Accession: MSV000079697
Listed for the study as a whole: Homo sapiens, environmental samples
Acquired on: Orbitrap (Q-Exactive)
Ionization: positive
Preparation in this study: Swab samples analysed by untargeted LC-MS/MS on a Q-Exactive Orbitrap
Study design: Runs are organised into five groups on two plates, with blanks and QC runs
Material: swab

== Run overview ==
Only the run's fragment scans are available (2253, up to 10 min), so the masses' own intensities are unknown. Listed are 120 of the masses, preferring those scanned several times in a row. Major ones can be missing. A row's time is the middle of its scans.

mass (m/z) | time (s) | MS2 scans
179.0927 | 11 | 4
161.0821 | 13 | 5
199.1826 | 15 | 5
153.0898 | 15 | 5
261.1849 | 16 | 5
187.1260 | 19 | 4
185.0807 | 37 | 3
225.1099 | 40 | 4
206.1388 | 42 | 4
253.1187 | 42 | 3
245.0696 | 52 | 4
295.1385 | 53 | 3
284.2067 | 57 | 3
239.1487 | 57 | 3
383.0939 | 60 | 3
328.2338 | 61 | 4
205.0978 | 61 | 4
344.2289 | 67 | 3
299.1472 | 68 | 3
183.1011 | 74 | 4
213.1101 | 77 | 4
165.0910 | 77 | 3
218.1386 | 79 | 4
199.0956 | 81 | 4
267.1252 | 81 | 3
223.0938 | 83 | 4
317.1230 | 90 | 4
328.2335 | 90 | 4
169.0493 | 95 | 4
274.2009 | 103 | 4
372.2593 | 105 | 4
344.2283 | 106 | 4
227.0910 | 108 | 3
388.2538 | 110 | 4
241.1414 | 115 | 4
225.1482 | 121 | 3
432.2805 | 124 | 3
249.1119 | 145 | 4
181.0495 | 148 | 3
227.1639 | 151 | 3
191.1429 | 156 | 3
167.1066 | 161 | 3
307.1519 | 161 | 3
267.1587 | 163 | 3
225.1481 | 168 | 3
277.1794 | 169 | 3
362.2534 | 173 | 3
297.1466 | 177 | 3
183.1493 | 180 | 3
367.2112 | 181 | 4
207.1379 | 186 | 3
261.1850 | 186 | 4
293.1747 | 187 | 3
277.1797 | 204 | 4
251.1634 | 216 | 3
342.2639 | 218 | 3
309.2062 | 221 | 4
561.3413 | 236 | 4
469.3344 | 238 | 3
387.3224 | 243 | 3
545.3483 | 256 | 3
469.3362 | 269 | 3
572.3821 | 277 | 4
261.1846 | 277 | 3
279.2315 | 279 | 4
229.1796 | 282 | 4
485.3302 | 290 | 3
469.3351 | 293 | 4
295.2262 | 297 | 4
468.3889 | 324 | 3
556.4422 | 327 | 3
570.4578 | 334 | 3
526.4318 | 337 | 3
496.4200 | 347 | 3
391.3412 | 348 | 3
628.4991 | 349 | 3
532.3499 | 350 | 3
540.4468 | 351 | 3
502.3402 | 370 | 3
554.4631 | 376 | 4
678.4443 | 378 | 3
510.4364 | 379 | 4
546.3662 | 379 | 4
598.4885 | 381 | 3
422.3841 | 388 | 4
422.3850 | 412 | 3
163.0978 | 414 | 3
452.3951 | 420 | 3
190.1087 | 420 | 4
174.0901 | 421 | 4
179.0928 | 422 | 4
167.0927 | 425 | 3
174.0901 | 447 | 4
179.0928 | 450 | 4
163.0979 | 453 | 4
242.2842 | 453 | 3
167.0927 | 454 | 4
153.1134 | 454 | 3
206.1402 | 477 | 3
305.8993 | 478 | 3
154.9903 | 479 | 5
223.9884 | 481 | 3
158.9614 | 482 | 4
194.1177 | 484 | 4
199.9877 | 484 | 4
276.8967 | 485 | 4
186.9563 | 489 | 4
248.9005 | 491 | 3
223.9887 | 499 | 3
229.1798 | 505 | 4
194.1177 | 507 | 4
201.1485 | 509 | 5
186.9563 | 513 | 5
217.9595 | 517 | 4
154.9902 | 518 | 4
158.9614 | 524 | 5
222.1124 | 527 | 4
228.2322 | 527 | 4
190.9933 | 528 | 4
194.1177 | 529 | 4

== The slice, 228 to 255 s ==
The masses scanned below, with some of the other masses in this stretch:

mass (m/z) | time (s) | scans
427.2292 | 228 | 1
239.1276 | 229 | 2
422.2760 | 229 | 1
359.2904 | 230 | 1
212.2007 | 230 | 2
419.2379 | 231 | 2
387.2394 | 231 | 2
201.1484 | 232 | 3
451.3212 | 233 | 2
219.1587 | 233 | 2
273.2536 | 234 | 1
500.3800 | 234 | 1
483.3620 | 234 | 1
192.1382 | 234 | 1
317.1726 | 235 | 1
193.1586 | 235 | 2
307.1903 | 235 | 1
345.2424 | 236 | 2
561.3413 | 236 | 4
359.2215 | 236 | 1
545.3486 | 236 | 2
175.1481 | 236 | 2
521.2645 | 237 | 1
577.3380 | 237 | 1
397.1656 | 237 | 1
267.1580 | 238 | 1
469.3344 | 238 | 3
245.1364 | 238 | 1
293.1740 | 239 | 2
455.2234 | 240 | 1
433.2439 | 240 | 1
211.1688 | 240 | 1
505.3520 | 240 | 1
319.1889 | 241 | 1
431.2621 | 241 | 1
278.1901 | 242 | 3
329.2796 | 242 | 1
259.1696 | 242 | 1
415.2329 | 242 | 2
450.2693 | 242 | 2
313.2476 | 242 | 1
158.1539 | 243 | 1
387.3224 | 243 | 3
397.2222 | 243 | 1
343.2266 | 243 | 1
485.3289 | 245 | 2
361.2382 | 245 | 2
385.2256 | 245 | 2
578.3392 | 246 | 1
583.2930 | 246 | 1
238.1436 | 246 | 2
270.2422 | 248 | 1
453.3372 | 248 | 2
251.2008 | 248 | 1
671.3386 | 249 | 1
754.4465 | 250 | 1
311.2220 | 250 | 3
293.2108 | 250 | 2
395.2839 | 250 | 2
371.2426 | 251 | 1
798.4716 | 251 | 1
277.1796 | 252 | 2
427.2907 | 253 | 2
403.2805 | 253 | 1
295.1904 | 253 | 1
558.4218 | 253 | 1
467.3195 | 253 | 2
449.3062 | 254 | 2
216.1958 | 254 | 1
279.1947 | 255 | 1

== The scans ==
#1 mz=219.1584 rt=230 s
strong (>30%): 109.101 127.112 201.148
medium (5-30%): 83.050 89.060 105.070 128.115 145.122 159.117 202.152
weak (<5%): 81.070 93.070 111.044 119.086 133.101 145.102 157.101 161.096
C11H23O4+; most likely C11H22O4 as [M+H]+. No structure assigned. (p = 0.99) Likely class: Glycerolipids.

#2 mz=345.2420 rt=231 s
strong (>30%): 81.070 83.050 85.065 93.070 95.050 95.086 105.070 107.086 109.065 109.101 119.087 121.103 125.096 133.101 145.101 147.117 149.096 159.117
Composition C22H33O3+; not identified further. (p = 1.00)

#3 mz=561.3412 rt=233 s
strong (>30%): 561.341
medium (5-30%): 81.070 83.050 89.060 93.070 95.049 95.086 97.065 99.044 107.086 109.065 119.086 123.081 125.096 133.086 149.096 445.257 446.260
C30H50NaO8+; most likely C30H50O8 as [M+Na]+. No structure assigned. This scan alone may not settle the call. (p = 0.73)

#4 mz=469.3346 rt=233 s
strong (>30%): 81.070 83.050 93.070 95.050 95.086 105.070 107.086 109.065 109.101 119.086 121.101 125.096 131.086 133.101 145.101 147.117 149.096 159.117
Small ions: 149.096 C10H13O+, 119.086 C9H11+, 107.086 C8H11+, 93.070 C7H9+, 81.070 C6H9+. Candidate ion formulas, none certain: C27H49O4S+ 0.89. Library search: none.

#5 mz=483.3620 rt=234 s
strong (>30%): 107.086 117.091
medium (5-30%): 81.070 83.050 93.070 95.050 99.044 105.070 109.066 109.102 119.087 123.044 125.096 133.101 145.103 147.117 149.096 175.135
Small ions: 149.096 C10H13O+, 117.091 C6H13O2+, 107.086 C8H11+, 105.070 C8H9+, 95.050 C6H7O+. No formula scored well. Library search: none.

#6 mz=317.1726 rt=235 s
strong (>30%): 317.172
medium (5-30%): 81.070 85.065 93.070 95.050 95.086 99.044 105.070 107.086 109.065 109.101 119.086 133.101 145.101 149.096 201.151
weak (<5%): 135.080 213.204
Best ion formula, uncertain: C17H26NaO4+. (p = 0.59)

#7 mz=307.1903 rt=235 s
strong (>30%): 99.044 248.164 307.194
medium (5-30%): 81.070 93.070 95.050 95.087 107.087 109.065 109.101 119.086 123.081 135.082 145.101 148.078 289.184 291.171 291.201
Best ion formula, uncertain: C18H27O4+. (p = 0.52)

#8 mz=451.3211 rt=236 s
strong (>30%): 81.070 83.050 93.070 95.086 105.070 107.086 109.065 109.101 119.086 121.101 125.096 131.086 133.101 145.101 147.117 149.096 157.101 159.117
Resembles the [M+H]+ spectrum of a known compound (CC1(C(=O)O)CCC2(C)CCC3(C)C(=C2C1)CC(=O)C1C2(C)CCC(=O)C(C)(C)C2CCC13C, m/z 469.3312); the precursor differs by -H2O. (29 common, 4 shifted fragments) That gives C30H43O3+. Reads as water lost: an anhydro form, or an in-source dehydration ion of the same compound. Treat the relationship as a lead only.

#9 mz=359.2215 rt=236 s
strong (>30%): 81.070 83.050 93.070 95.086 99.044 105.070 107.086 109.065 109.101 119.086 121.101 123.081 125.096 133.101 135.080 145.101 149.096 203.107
C22H31O4+; most likely C22H30O4 as [M+H]+. No structure assigned. (p = 0.85).
Structure candidates for C22H30O4 [M+H]+, most likely first:
  0.27 Ferutinin, CC1=CCC2(C)CCC(O)(C(C)C)C2C(OC(=O)c2ccc(O)cc2)C1
  0.73 not listed

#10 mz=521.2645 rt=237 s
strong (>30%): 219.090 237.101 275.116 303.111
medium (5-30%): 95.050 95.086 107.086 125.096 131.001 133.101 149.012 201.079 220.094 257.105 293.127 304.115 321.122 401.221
Small ions: 133.101 C10H13+, 125.096 C8H13O+, 107.086 C8H11+, 95.086 C7H11+, 95.050 C6H7O+. No formula scored well. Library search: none.

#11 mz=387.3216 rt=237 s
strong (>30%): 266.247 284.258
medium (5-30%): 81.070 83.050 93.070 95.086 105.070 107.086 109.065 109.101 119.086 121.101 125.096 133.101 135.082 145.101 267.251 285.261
C21H43N2O4+; most likely C21H42N2O4 as [M+H]+. No structure assigned. (p = 0.78). Likely class: Carboxylic acids and derivatives.
Structure candidates for C21H42N2O4 [M+H]+, most likely first:
  0.07 CCCCCCCCCCCC(O)CC(=O)NCCC[N+](C)(C)CC(=O)[O-] (in silico)
  0.03 C[N+](C)(CCCNC(=O)CCCCCCCCCCCCCO)CC(=O)[O-] (in silico)
  0.90 not listed

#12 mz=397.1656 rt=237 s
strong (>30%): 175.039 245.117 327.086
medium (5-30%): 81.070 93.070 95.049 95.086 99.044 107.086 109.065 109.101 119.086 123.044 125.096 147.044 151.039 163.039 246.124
Best ion formula, uncertain: C23H25O6+. (p = 0.68)

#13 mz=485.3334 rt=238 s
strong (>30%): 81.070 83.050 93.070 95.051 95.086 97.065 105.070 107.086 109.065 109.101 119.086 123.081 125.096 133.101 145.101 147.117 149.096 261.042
Small ions: 149.096 C10H13O+, 147.117 C11H15+, 125.096 C8H13O+, 107.086 C8H11+, 93.070 C7H9+. Candidate ion formulas, none certain: C24H45N4O6+ 0.18. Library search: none.

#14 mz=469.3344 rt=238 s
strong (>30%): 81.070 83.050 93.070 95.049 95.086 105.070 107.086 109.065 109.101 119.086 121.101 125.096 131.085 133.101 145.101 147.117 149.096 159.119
Small ions: 147.117 C11H15+, 119.086 C9H11+, 109.101 C8H13+, 107.086 C8H11+, 105.070 C8H9+. No formula scored well. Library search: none.

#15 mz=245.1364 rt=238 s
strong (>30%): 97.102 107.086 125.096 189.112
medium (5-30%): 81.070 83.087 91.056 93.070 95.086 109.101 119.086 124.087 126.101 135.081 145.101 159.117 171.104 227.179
Small ions: 125.096 C8H13O+, 124.087 C6H10N3+, 107.086 C8H11+, 93.070 C7H9+, 81.070 C6H9+. No formula scored well. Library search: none.

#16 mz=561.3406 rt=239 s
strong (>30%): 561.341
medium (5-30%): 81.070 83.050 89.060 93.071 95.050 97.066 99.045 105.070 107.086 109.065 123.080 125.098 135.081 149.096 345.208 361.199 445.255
C30H50NaO8+; most likely C30H50O8 as [M+Na]+. No structure assigned. (p = 0.79)

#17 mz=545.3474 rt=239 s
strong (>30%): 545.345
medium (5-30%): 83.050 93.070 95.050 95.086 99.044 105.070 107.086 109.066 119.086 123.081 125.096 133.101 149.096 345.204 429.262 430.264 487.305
Small ions: 125.096 C8H13O+, 107.086 C8H11+, 99.044 C5H7O2+, 95.050 C6H7O+, 93.070 C7H9+. No formula scored well. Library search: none.

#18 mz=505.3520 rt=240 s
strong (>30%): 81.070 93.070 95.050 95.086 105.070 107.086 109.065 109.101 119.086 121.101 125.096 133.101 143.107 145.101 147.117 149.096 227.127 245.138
Composition C30H49O6+; not identified further. (p = 0.99)

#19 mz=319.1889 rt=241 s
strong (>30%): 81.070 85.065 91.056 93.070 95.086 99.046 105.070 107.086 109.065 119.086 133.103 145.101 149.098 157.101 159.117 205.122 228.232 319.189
Small ions: 145.101 C11H13+, 107.086 C8H11+, 93.070 C7H9+, 85.065 C5H9O+, 81.070 C6H9+. No formula scored well. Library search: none.

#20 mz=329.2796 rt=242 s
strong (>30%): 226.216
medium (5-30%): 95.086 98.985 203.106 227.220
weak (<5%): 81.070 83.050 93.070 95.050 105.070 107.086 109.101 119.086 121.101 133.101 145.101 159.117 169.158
Composition C18H37N2O3+; not identified further. (p = 0.99)

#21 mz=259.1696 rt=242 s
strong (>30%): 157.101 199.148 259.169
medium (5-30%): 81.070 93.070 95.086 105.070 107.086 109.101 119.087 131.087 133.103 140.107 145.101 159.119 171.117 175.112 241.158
Mass differences fit H2O to 241.158, C2H4O2 to 199.148. Best ion formula, uncertain: C17H23O2+. (p = 0.80)

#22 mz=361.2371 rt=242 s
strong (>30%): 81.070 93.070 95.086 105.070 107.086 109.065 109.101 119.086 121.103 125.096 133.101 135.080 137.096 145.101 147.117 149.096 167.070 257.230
Composition C22H33O4+; not identified further. (p = 0.99)

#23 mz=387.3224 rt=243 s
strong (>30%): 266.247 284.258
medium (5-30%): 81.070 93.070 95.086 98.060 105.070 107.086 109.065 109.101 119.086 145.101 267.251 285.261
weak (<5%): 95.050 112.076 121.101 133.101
C21H43N2O4+; most likely C21H42N2O4 as [M+H]+. No structure assigned. (p = 0.79). Likely class: Carboxylic acids and derivatives.
Structure candidates for C21H42N2O4 [M+H]+, most likely first:
  0.07 CCCCCCCCCCCC(O)CC(=O)NCCC[N+](C)(C)CC(=O)[O-] (in silico)
  0.03 C[N+](C)(CCCNC(=O)CCCCCCCCCCCCCO)CC(=O)[O-] (in silico)
  0.90 not listed

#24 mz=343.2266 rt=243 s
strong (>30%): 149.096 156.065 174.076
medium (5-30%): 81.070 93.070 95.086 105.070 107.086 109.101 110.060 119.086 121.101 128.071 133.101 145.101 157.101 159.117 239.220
Composition C22H31O3+; not identified further. (p = 0.99)

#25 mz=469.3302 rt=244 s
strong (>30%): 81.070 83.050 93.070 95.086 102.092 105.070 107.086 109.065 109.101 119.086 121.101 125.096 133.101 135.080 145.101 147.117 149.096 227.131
Small ions: 125.096 C8H13O+, 109.101 C8H13+, 107.086 C8H11+, 93.070 C7H9+, 81.070 C6H9+. Candidate ion formulas, none certain: C22H49N2O6S+ 0.42. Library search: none.

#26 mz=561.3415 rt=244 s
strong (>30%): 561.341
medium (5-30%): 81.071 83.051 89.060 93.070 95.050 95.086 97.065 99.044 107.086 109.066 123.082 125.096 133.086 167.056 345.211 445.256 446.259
C30H50NaO8+; most likely C30H50O8 as [M+Na]+. No structure assigned. (p = 0.78)

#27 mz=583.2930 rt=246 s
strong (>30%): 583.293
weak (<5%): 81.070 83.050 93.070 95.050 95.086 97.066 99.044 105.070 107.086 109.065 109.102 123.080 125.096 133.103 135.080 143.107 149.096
Small ions: 125.096 C8H13O+, 107.086 C8H11+, 95.086 C7H11+, 95.050 C6H7O+, 81.070 C6H9+. No formula scored well. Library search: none.

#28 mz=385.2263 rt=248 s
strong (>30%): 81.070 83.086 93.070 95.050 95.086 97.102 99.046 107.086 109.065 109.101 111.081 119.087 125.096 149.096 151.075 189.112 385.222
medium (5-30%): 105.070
Small ions: 125.096 C8H13O+, 109.101 C8H13+, 109.065 C7H9O+, 107.086 C8H11+, 95.086 C7H11+. No formula scored well. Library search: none.

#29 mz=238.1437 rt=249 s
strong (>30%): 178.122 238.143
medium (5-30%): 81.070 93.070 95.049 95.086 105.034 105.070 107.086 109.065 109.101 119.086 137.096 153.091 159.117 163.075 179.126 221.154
Composition C13H20NO3+; not identified further. (p = 1.00)

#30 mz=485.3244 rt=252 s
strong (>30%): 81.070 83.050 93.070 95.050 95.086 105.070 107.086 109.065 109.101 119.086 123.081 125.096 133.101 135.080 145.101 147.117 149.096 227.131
Composition C30H45O5+; not identified further. (p = 1.00)

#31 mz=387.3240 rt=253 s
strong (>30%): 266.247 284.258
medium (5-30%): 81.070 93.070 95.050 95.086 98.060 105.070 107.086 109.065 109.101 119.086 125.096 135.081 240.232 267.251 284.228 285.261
Small ions: 107.086 C8H11+, 98.060 C5H8NO+, 95.086 C7H11+, 95.050 C6H7O+, 93.070 C7H9+. No formula scored well. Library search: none.

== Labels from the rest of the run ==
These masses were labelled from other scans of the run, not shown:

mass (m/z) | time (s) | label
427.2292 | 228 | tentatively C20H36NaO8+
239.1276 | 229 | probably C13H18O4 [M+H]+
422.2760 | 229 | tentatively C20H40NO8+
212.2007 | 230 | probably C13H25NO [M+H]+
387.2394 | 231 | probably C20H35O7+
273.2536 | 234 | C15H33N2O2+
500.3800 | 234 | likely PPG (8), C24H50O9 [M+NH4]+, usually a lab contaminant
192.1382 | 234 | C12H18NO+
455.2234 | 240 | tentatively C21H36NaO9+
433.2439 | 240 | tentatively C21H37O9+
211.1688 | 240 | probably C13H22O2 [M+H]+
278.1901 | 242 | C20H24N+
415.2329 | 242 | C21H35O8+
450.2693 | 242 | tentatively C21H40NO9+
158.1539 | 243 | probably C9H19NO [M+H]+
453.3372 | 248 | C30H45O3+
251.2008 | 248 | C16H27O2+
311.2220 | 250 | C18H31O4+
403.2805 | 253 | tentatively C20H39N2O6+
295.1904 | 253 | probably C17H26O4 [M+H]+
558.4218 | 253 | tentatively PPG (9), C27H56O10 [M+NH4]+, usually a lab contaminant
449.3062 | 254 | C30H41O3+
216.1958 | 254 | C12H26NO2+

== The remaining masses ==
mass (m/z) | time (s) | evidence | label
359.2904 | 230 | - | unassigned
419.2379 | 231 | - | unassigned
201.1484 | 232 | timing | probably [M+H-H2O]+ of the molecule that gives 219.1587 (C11H22O4)
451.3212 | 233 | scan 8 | C30H43O3+
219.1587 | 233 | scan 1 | probably C11H22O4 [M+H]+
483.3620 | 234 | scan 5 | unassigned
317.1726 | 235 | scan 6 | tentatively C17H26NaO4+
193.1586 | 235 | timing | probably [M+H-H2O]+ of the molecule that gives 211.1688 (C13H22O2)
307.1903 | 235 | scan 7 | tentatively C18H27O4+
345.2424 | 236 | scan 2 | C22H33O3+
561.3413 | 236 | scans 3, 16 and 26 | probably C30H50O8 [M+Na]+
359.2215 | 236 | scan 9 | probably C22H30O4 [M+H]+
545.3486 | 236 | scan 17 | unassigned
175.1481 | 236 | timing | probably [M+H-2H2O]+ of the molecule that gives 211.1688 (C13H22O2)
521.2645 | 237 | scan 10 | unassigned
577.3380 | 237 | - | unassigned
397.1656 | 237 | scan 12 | tentatively C23H25O6+
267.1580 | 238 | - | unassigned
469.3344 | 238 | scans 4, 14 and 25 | unassigned
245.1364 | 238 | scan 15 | unassigned
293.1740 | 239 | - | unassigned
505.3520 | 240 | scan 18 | C30H49O6+
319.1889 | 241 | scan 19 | unassigned
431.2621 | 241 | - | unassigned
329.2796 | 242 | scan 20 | C18H37N2O3+
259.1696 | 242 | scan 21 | tentatively C17H23O2+
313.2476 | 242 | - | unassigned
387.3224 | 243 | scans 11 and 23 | probably C21H42N2O4 [M+H]+
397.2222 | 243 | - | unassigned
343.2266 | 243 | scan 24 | C22H31O3+
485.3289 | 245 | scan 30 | C30H45O5+
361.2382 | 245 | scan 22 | C22H33O4+
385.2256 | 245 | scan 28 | unassigned
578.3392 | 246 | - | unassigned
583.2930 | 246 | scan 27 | unassigned
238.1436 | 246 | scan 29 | C13H20NO3+
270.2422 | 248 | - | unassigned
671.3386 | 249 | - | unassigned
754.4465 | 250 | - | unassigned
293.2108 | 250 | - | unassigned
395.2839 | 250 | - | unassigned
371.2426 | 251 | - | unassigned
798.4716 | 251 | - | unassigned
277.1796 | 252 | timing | probably [M+H-H2O]+ of the molecule that gives 295.1904 (C17H26O4)
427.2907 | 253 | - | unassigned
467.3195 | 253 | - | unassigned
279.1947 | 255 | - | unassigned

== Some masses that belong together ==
- At 233 s, 2 masses probably come from one molecule, C11H22O4: 219.1587 [M+H]+ and 201.1484 [M+H-H2O]+.
- At 240 s, 3 masses probably come from one molecule, C13H22O2: 211.1688 [M+H]+, 193.1586 [M+H-H2O]+ and 175.1481 [M+H-2H2O]+.
- At 253 s, 2 masses probably come from one molecule, C17H26O4: 295.1904 [M+H]+ and 277.1796 [M+H-H2O]+.